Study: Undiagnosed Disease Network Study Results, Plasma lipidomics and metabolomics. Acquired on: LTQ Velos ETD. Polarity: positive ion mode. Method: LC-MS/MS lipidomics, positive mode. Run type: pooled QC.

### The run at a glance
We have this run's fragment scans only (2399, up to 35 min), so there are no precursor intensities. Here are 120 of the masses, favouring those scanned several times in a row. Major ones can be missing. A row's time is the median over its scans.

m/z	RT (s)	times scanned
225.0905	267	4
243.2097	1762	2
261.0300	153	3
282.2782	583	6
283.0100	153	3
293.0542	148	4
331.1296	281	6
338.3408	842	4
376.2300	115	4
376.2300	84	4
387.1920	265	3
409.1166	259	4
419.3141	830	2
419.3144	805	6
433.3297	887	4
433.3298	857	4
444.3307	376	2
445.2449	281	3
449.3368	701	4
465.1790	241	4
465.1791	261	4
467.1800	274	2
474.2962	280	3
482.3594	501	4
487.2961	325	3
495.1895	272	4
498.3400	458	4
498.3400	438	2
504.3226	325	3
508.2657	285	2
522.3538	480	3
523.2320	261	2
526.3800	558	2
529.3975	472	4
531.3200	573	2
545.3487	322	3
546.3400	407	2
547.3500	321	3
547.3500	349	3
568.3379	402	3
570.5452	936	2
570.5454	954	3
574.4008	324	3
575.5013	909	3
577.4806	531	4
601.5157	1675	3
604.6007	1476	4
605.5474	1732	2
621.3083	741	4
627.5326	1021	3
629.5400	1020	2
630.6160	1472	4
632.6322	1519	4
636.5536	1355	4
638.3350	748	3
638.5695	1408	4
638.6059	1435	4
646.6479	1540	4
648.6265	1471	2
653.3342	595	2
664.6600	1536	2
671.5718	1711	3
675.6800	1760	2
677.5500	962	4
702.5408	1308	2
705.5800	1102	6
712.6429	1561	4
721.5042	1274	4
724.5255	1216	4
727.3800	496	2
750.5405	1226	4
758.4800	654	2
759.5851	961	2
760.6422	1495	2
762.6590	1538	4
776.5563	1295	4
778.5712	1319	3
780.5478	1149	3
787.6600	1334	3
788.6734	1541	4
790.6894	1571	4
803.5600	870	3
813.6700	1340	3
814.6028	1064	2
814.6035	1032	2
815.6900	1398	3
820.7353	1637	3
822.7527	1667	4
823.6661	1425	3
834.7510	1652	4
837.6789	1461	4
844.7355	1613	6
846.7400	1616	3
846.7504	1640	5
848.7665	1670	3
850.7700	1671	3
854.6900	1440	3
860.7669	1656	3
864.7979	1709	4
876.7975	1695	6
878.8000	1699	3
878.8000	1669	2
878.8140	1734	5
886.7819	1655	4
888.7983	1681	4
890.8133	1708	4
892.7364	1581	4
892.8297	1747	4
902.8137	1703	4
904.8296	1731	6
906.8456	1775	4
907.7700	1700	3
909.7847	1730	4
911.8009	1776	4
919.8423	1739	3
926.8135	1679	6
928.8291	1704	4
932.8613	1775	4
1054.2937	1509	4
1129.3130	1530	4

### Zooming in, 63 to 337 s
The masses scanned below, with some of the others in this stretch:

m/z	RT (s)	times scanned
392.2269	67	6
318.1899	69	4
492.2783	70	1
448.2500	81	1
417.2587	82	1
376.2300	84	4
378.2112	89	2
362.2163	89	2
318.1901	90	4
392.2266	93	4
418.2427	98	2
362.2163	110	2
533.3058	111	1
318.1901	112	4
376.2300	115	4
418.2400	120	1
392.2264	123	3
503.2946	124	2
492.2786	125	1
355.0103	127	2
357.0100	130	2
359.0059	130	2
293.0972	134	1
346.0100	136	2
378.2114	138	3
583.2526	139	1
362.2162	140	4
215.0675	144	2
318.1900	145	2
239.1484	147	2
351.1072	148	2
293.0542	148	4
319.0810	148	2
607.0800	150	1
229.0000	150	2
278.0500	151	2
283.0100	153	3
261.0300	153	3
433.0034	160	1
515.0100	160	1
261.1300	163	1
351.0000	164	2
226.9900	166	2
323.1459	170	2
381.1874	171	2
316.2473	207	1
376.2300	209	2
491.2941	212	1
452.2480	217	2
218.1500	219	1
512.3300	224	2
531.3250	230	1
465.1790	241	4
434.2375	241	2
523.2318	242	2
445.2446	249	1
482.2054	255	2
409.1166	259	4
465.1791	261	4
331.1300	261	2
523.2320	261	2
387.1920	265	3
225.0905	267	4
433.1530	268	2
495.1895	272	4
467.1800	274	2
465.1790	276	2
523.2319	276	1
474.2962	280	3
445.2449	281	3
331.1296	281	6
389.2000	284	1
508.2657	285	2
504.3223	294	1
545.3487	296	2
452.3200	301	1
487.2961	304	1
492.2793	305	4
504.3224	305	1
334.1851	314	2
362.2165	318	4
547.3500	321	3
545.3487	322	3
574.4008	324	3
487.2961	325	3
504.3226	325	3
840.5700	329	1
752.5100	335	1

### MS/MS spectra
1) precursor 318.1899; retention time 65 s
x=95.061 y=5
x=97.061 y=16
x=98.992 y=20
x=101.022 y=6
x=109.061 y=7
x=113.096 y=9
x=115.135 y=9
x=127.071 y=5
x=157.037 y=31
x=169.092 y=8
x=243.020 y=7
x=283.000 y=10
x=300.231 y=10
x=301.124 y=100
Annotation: Ion formula C15H28NO6+; adduct and structure open. A better scan would help confirm this. Much of the strong signal is not assigned to this ion.

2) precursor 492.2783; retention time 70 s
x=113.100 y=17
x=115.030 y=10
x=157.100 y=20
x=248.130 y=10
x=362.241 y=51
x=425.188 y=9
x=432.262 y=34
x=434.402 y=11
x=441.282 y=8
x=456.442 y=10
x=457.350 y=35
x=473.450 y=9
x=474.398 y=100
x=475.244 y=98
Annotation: Ion formula C23H42NO10+; adduct and structure open. A better scan would help confirm this.

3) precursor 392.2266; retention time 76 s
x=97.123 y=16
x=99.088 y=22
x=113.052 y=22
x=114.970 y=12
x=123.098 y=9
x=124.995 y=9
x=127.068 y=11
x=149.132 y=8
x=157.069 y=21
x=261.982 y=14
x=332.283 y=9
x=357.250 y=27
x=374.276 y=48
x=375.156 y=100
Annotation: Fragments with one fitting formula: 149.132 C11H17+.

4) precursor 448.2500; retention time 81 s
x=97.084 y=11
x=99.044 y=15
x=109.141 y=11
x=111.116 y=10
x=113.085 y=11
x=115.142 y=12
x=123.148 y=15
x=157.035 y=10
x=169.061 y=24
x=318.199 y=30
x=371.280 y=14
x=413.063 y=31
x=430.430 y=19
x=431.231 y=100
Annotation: Fragments with one fitting formula: 169.061 C7H9N2O3+, 111.116 C8H15+, 99.044 C5H7O2+.

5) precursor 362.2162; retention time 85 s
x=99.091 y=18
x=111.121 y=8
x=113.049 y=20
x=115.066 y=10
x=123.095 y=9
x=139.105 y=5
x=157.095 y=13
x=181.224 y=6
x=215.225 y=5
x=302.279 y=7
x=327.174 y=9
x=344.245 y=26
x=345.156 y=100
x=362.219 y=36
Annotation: Ion formula C17H32NO7+; adduct and structure open. A better scan would help confirm this. Much of the strong signal is not assigned to this ion.

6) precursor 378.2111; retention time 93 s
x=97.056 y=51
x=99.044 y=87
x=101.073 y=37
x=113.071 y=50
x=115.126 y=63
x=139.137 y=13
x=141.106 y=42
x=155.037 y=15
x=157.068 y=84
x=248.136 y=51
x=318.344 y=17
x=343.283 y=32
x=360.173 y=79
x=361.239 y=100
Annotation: Fragments with one fitting formula: 113.071 C5H9N2O+, 99.044 C5H7O2+.

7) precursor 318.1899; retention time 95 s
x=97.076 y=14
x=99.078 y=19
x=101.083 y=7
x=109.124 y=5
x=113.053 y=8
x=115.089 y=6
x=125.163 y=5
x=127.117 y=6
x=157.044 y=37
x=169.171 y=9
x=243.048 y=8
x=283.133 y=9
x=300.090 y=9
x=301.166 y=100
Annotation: Best ion formula, uncertain: C15H28NO6+. A better scan would help confirm this.

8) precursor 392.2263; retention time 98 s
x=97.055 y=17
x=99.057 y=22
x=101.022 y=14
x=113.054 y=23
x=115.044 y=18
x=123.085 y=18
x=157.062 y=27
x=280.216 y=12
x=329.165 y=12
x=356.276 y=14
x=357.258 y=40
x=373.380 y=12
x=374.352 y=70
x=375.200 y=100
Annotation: Neutral losses: NH3 to 375.200.

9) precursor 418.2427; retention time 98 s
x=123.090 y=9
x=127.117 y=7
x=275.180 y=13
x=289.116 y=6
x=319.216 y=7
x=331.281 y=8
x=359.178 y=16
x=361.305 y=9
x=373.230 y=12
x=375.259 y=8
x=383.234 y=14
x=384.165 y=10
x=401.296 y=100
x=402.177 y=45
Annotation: Best ion formula, uncertain: C20H36NO8+. A better scan would help confirm this. Much of the strong signal is not assigned to this ion.

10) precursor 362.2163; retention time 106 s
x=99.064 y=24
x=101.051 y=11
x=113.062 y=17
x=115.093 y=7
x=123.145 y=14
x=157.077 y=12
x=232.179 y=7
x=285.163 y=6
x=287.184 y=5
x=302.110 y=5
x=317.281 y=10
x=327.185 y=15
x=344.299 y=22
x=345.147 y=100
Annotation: Ion formula C17H32NO7+; adduct and structure open. A better scan would help confirm this. Much of the strong signal is not assigned to this ion.

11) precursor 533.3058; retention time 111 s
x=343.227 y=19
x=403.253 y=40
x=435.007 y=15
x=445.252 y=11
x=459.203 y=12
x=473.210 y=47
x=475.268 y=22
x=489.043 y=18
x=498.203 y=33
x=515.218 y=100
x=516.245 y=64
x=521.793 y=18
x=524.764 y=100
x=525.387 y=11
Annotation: Best ion formula, uncertain: C28H46NaO8+. A better scan would help confirm this. Much of the strong signal is not assigned to this ion.

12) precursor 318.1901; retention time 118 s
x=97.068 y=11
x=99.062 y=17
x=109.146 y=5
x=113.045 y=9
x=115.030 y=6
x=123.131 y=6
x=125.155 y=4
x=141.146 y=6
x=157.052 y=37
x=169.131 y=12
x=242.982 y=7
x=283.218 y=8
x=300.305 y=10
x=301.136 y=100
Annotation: Ion formula C15H28NO6+; adduct and structure open. A better scan would help confirm this. Much of the strong signal is not assigned to this ion.

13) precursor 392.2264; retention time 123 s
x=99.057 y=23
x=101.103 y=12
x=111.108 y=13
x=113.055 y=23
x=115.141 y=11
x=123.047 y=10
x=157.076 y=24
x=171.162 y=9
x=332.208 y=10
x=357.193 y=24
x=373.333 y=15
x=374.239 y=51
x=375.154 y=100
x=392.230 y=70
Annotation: Fragments with one fitting formula: 157.076 C10H9N2+.

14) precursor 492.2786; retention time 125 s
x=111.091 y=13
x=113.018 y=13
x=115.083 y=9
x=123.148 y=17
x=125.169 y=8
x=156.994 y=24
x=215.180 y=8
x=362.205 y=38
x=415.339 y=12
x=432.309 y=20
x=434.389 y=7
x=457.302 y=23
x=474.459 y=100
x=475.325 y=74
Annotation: Ion formula C23H42NO10+; adduct and structure open. A better scan would help confirm this.

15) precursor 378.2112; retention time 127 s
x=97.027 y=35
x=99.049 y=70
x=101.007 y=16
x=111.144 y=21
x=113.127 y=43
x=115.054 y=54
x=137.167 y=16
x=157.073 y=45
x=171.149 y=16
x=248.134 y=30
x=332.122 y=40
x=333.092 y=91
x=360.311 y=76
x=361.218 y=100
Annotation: Fragments with one fitting formula: 171.149 C9H19N2O+, 115.054 C9H7+.

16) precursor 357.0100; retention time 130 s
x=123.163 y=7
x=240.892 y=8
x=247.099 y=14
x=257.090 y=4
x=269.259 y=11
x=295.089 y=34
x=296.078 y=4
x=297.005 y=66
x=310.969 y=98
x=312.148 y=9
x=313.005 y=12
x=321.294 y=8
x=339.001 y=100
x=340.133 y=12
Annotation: Neutral losses: H2O to 339.001, C2H6O to 310.969. Candidate ion formulas, none certain: C15H11FKN2O3S+ 0.14.

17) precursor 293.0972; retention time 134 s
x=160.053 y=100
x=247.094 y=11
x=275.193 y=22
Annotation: Best ion formula, uncertain: C10H17N2O8+. A better scan would help confirm this.

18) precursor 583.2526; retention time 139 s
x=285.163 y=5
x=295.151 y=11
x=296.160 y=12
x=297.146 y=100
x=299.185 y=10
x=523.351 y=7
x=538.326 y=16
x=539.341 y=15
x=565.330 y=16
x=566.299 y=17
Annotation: Best ion formula, uncertain: C33H35N4O6+. A better scan would help confirm this.
Peak formulas, by exact mass:
- 297.146 C17H19N3O2+•
- 296.160 C14H22N3O4+
- 295.151 C14H21N3O4+•
- 285.163 C22H21+

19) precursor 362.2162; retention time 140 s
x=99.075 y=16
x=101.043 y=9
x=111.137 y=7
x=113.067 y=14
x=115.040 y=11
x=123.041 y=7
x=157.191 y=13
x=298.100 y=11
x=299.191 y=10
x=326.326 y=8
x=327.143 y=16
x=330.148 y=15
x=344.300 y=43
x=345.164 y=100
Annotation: Ion formula C17H32NO7+; adduct and structure open. A better scan would help confirm this.

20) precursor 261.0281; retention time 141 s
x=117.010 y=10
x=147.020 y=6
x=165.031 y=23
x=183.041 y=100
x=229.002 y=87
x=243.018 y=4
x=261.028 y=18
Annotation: Reads as metal adduct ion.

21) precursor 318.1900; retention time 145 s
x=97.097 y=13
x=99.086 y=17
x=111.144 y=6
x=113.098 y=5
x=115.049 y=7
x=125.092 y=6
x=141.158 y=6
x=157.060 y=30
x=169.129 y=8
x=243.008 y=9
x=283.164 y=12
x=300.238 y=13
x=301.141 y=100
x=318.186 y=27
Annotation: Ion formula C15H28NO6+; adduct and structure open. A better scan would help confirm this. Much of the strong signal is not assigned to this ion.

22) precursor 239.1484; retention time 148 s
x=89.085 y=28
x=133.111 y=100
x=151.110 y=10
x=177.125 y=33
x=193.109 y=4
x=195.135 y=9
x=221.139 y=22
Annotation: Ion formula C10H23O6+; adduct and structure open. A better scan would help confirm this. Much of the strong signal is not assigned to this ion.

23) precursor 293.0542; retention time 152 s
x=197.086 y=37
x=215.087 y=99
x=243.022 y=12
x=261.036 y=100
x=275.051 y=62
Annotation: Reads as inorganic or metal-containing ion. A better scan would help confirm this.

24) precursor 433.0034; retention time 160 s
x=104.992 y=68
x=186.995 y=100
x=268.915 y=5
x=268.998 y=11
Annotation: Reads as salt cluster ion (C10H15O10Na6+).

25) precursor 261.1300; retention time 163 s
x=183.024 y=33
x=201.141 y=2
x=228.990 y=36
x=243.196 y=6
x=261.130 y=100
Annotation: Ion formula C10H22NaO6+; adduct and structure open. Another ion of the same compound would help confirm this.

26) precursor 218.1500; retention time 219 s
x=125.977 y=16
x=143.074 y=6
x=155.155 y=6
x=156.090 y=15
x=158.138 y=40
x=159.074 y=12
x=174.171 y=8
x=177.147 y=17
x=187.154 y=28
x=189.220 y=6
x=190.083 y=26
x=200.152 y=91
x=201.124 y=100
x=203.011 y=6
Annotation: Neutral losses: NH3 to 201.124.

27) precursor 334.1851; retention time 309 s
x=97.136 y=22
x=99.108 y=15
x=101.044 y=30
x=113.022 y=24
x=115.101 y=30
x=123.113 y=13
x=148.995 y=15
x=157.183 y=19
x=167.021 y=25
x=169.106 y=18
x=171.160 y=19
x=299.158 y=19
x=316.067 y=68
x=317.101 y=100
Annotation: Ion formula C15H28NO7+; adduct and structure open. A better scan would help confirm this.

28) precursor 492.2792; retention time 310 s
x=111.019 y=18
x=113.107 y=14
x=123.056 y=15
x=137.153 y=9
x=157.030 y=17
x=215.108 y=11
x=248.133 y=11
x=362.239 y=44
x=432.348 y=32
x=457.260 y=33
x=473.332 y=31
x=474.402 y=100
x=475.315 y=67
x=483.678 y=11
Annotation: Ion formula C23H42NO10+; adduct and structure open. A better scan would help confirm this.

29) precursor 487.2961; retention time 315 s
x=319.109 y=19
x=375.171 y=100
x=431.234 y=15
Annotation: [M+H]+ of C29H43O4P; best candidate, uncertain: CC(C)(C)c1cc2c(c(C(C)(C)C)c1)OP(=O)(O)Oc1c(cc(C(C)(C)C)cc1C(C)(C)C)C2. Class: Organic phosphoric acids and derivatives.
Peak formulas, by exact mass:
- 431.234 C25H36O4P+ (C4H8 lost)
- 375.171 C21H28O4P+
- 319.109 C17H20O4P+
Structure candidates for C29H43O4P [M+H]+, most likely first:
- 0.54 CC(C)(C)c1cc2c(c(C(C)(C)C)c1)OP(=O)(O)Oc1c(cc(C(C)(C)C)cc1C(C)(C)C)C2
- 0.04 CC(C)(C)c1ccc2c(C(C)(C)C)c1Cc1c(C(C)(C)C)ccc(c1C(C)(C)C)OP(=O)(O)O2
- 0.04 COP1(=O)Oc2c(cc(C(C)(C)C)cc2C(C)(C)C)-c2cc(C(C)(C)C)cc(C(C)(C)C)c2O1
- 0.04 CC(C)(C)c1cc2c(c(C(C)(C)C)c1)Cc1c(cc(C(C)(C)C)cc1C(C)(C)C)OP(=O)(O)O2
- 0.34 none of these

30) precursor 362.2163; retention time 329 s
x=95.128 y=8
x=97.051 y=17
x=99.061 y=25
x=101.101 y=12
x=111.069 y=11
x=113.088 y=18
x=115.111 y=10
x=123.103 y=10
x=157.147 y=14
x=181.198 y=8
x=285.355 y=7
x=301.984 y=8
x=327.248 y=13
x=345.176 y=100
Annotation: Fragments with one fitting formula: 115.111 C7H15O+, 97.051 C3H5N4+.

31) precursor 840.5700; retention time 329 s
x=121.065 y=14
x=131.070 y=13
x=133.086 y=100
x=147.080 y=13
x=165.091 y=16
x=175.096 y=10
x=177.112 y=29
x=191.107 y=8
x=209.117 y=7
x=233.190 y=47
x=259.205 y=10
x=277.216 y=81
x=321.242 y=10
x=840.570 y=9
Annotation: C42H82NO15+; most likely C42H78O15 as [M+NH4]+. No structure assigned.
Peak formulas, by exact mass:
- 840.570 precursor
- 321.242 C20H33O3+
- 277.216 C18H29O2+
- 259.205 C18H27O+
- 233.190 C16H25O+
- 209.117 C12H17O3+
- 191.107 C12H15O2+
- 177.112 C8H17O4+
- 175.096 C8H15O4+
- 165.091 C10H13O2+
- 147.080 C10H11O+
- 133.086 C6H13O3+
- 131.070 C6H11O3+
- 121.065 C8H9O+
Structure candidates for C42H78O15 [M+NH4]+, most likely first:
- 0.45 Triton X-100.14, CC(C)(C)CC(C)(C)c1ccc(OCCOCCOCCOCCOCCOCCOCCOCCOCCOCCOCCOCCOCCOCCO)cc1
- 0.15 CCCCCCCCc1ccc(OCCOCCOCCOCCOCCOCCOCCOCCOCCOCCOCCOCCOCCOCCO)cc1
- 0.40 none of these

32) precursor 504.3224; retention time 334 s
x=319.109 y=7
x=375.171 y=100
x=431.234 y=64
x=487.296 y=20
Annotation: This mass peaks at the same time as that of scan 29, and the two masses fit one molecule, C29H43O4P, as [M+H]+ there and [M+NH4]+ here. So this ion is probably C29H47NO4P+.
Peak formulas, by exact mass:
- 487.296 C29H44O4P+ (NH3 lost)
- 431.234 C25H36O4P+ (C4H11N lost)
- 375.171 C21H28O4P+
- 319.109 C17H20O4P+
Structure candidates for C29H43O4P [M+NH4]+, most likely first:
- 0.47 CC(C)(C)c1cc2c(c(C(C)(C)C)c1)OP(=O)(O)Oc1c(cc(C(C)(C)C)cc1C(C)(C)C)C2
- 0.53 none of these

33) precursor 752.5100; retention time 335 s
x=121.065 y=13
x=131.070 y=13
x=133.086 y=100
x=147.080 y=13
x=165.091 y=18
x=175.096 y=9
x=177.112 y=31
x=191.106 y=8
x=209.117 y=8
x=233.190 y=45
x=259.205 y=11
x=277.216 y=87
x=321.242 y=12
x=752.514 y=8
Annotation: C38H74NO13+; most likely C38H70O13 as [M+NH4]+. No structure assigned.
Peak formulas, by exact mass:
- 752.514 precursor
- 321.242 C20H33O3+
- 277.216 C18H29O2+
- 259.205 C18H27O+
- 233.190 C16H25O+
- 209.117 C12H17O3+
- 191.106 C12H15O2+
- 177.112 C8H17O4+
- 175.096 C8H15O4+
- 165.091 C10H13O2+
- 147.080 C10H11O+
- 133.086 C6H13O3+
- 131.070 C6H11O3+
- 121.065 C8H9O+
Structure candidates for C38H70O13 [M+NH4]+, most likely first:
- 0.48 CC(C)(C)CC(C)(C)c1ccc(OCCOCCOCCOCCOCCOCCOCCOCCOCCOCCOCCOCCO)cc1
- 0.12 CCCCCCCCc1ccc(OCCOCCOCCOCCOCCOCCOCCOCCOCCOCCOCCOCCO)cc1
- 0.40 none of these

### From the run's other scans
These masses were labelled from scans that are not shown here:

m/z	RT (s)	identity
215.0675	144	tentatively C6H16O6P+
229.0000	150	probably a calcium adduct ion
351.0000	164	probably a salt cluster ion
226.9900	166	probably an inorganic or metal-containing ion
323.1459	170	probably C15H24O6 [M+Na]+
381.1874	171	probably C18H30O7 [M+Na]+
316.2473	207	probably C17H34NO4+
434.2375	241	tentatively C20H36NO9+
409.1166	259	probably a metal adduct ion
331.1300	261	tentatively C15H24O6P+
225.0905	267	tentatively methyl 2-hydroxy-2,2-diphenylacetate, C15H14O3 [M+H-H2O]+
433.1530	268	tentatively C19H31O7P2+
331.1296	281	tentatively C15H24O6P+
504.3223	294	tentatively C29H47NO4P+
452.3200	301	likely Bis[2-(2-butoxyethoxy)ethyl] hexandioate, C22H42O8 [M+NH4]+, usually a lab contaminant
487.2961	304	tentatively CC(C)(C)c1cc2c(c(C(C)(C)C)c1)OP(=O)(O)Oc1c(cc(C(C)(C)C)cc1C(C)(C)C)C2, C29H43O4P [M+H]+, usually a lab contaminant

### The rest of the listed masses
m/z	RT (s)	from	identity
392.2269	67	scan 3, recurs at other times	unknown (perhaps background, or a peak's tail)
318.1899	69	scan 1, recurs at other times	probably C15H28NO6+ (the spectrum may be mixed) (perhaps background, or a peak's tail)
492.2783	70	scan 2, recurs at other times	probably C23H42NO10+ (perhaps background, or a peak's tail)
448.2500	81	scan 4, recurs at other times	unknown (perhaps background, or a peak's tail)
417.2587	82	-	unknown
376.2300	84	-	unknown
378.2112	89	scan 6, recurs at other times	unknown (perhaps background, or a peak's tail)
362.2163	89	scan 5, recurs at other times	probably C17H32NO7+ (the spectrum may be mixed) (perhaps background, or a peak's tail)
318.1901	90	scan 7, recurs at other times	tentatively C15H28NO6+ (perhaps background, or a peak's tail)
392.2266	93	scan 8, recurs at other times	unknown (perhaps background, or a peak's tail)
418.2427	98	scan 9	tentatively C20H36NO8+ (the spectrum may be mixed)
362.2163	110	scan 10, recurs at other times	probably C17H32NO7+ (the spectrum may be mixed) (perhaps background, or a peak's tail)
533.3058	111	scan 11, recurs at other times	tentatively C28H46NaO8+ (the spectrum may be mixed) (perhaps background, or a peak's tail)
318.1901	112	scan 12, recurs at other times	probably C15H28NO6+ (the spectrum may be mixed) (perhaps background, or a peak's tail)
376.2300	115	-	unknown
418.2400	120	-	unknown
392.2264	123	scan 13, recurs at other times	unknown (perhaps background, or a peak's tail)
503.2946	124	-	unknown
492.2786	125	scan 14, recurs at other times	probably C23H42NO10+ (perhaps background, or a peak's tail)
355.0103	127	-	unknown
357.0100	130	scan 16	unknown
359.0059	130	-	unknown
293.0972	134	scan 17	tentatively C10H17N2O8+
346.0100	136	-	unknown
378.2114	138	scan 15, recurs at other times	unknown (perhaps background, or a peak's tail)
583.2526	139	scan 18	tentatively C33H35N4O6+
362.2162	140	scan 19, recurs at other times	probably C17H32NO7+ (perhaps background, or a peak's tail)
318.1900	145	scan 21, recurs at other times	probably C15H28NO6+ (the spectrum may be mixed) (perhaps background, or a peak's tail)
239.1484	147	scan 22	probably C10H23O6+ (the spectrum may be mixed)
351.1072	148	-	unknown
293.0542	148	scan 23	probably an inorganic or metal-containing ion
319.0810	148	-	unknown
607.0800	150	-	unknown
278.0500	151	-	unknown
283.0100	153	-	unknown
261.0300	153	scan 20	probably a metal adduct ion
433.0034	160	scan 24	probably a salt cluster ion
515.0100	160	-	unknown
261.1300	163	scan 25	probably C10H22NaO6+
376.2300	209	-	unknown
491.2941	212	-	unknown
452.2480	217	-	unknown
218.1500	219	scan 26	unknown
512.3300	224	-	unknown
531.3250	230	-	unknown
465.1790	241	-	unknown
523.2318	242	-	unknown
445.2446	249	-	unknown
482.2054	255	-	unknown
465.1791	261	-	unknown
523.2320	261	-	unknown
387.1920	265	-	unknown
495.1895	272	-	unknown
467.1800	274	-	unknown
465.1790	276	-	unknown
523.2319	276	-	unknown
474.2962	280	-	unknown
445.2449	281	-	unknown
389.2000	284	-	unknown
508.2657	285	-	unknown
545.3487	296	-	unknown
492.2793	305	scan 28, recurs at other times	probably C23H42NO10+ (perhaps background, or a peak's tail)
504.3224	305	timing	probably [M+NH4]+ of the molecule that gives 487.2961 (C29H43O4P), usually a lab contaminant
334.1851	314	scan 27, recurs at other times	probably C15H28NO7+ (perhaps background, or a peak's tail)
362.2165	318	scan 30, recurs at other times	unknown (perhaps background, or a peak's tail)
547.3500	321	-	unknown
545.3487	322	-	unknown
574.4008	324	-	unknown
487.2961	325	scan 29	tentatively CC(C)(C)c1cc2c(c(C(C)(C)C)c1)OP(=O)(O)Oc1c(cc(C(C)(C)C)cc1C(C)(C)C)C2, C29H43O4P [M+H]+, usually a lab contaminant
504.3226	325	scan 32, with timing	probably [M+NH4]+ of the molecule that gives 487.2961 (C29H43O4P), usually a lab contaminant
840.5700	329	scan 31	probably C42H78O15 [M+NH4]+
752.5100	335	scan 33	probably C38H70O13 [M+NH4]+

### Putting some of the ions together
- At 304 s, 2 masses probably come from one molecule, tentatively CC(C)(C)c1cc2c(c(C(C)(C)C)c1)OP(=O)(O)Oc1c(cc(C(C)(C)C)cc1C(C)(C)C)C2 (C29H43O4P), usually a lab contaminant: 487.2961 [M+H]+ and 504.3224 [M+NH4]+.
- At 325 s, 2 masses probably come from one molecule, tentatively CC(C)(C)c1cc2c(c(C(C)(C)C)c1)OP(=O)(O)Oc1c(cc(C(C)(C)C)cc1C(C)(C)C)C2 (C29H43O4P), usually a lab contaminant: 487.2961 [M+H]+ and 504.3226 [M+NH4]+.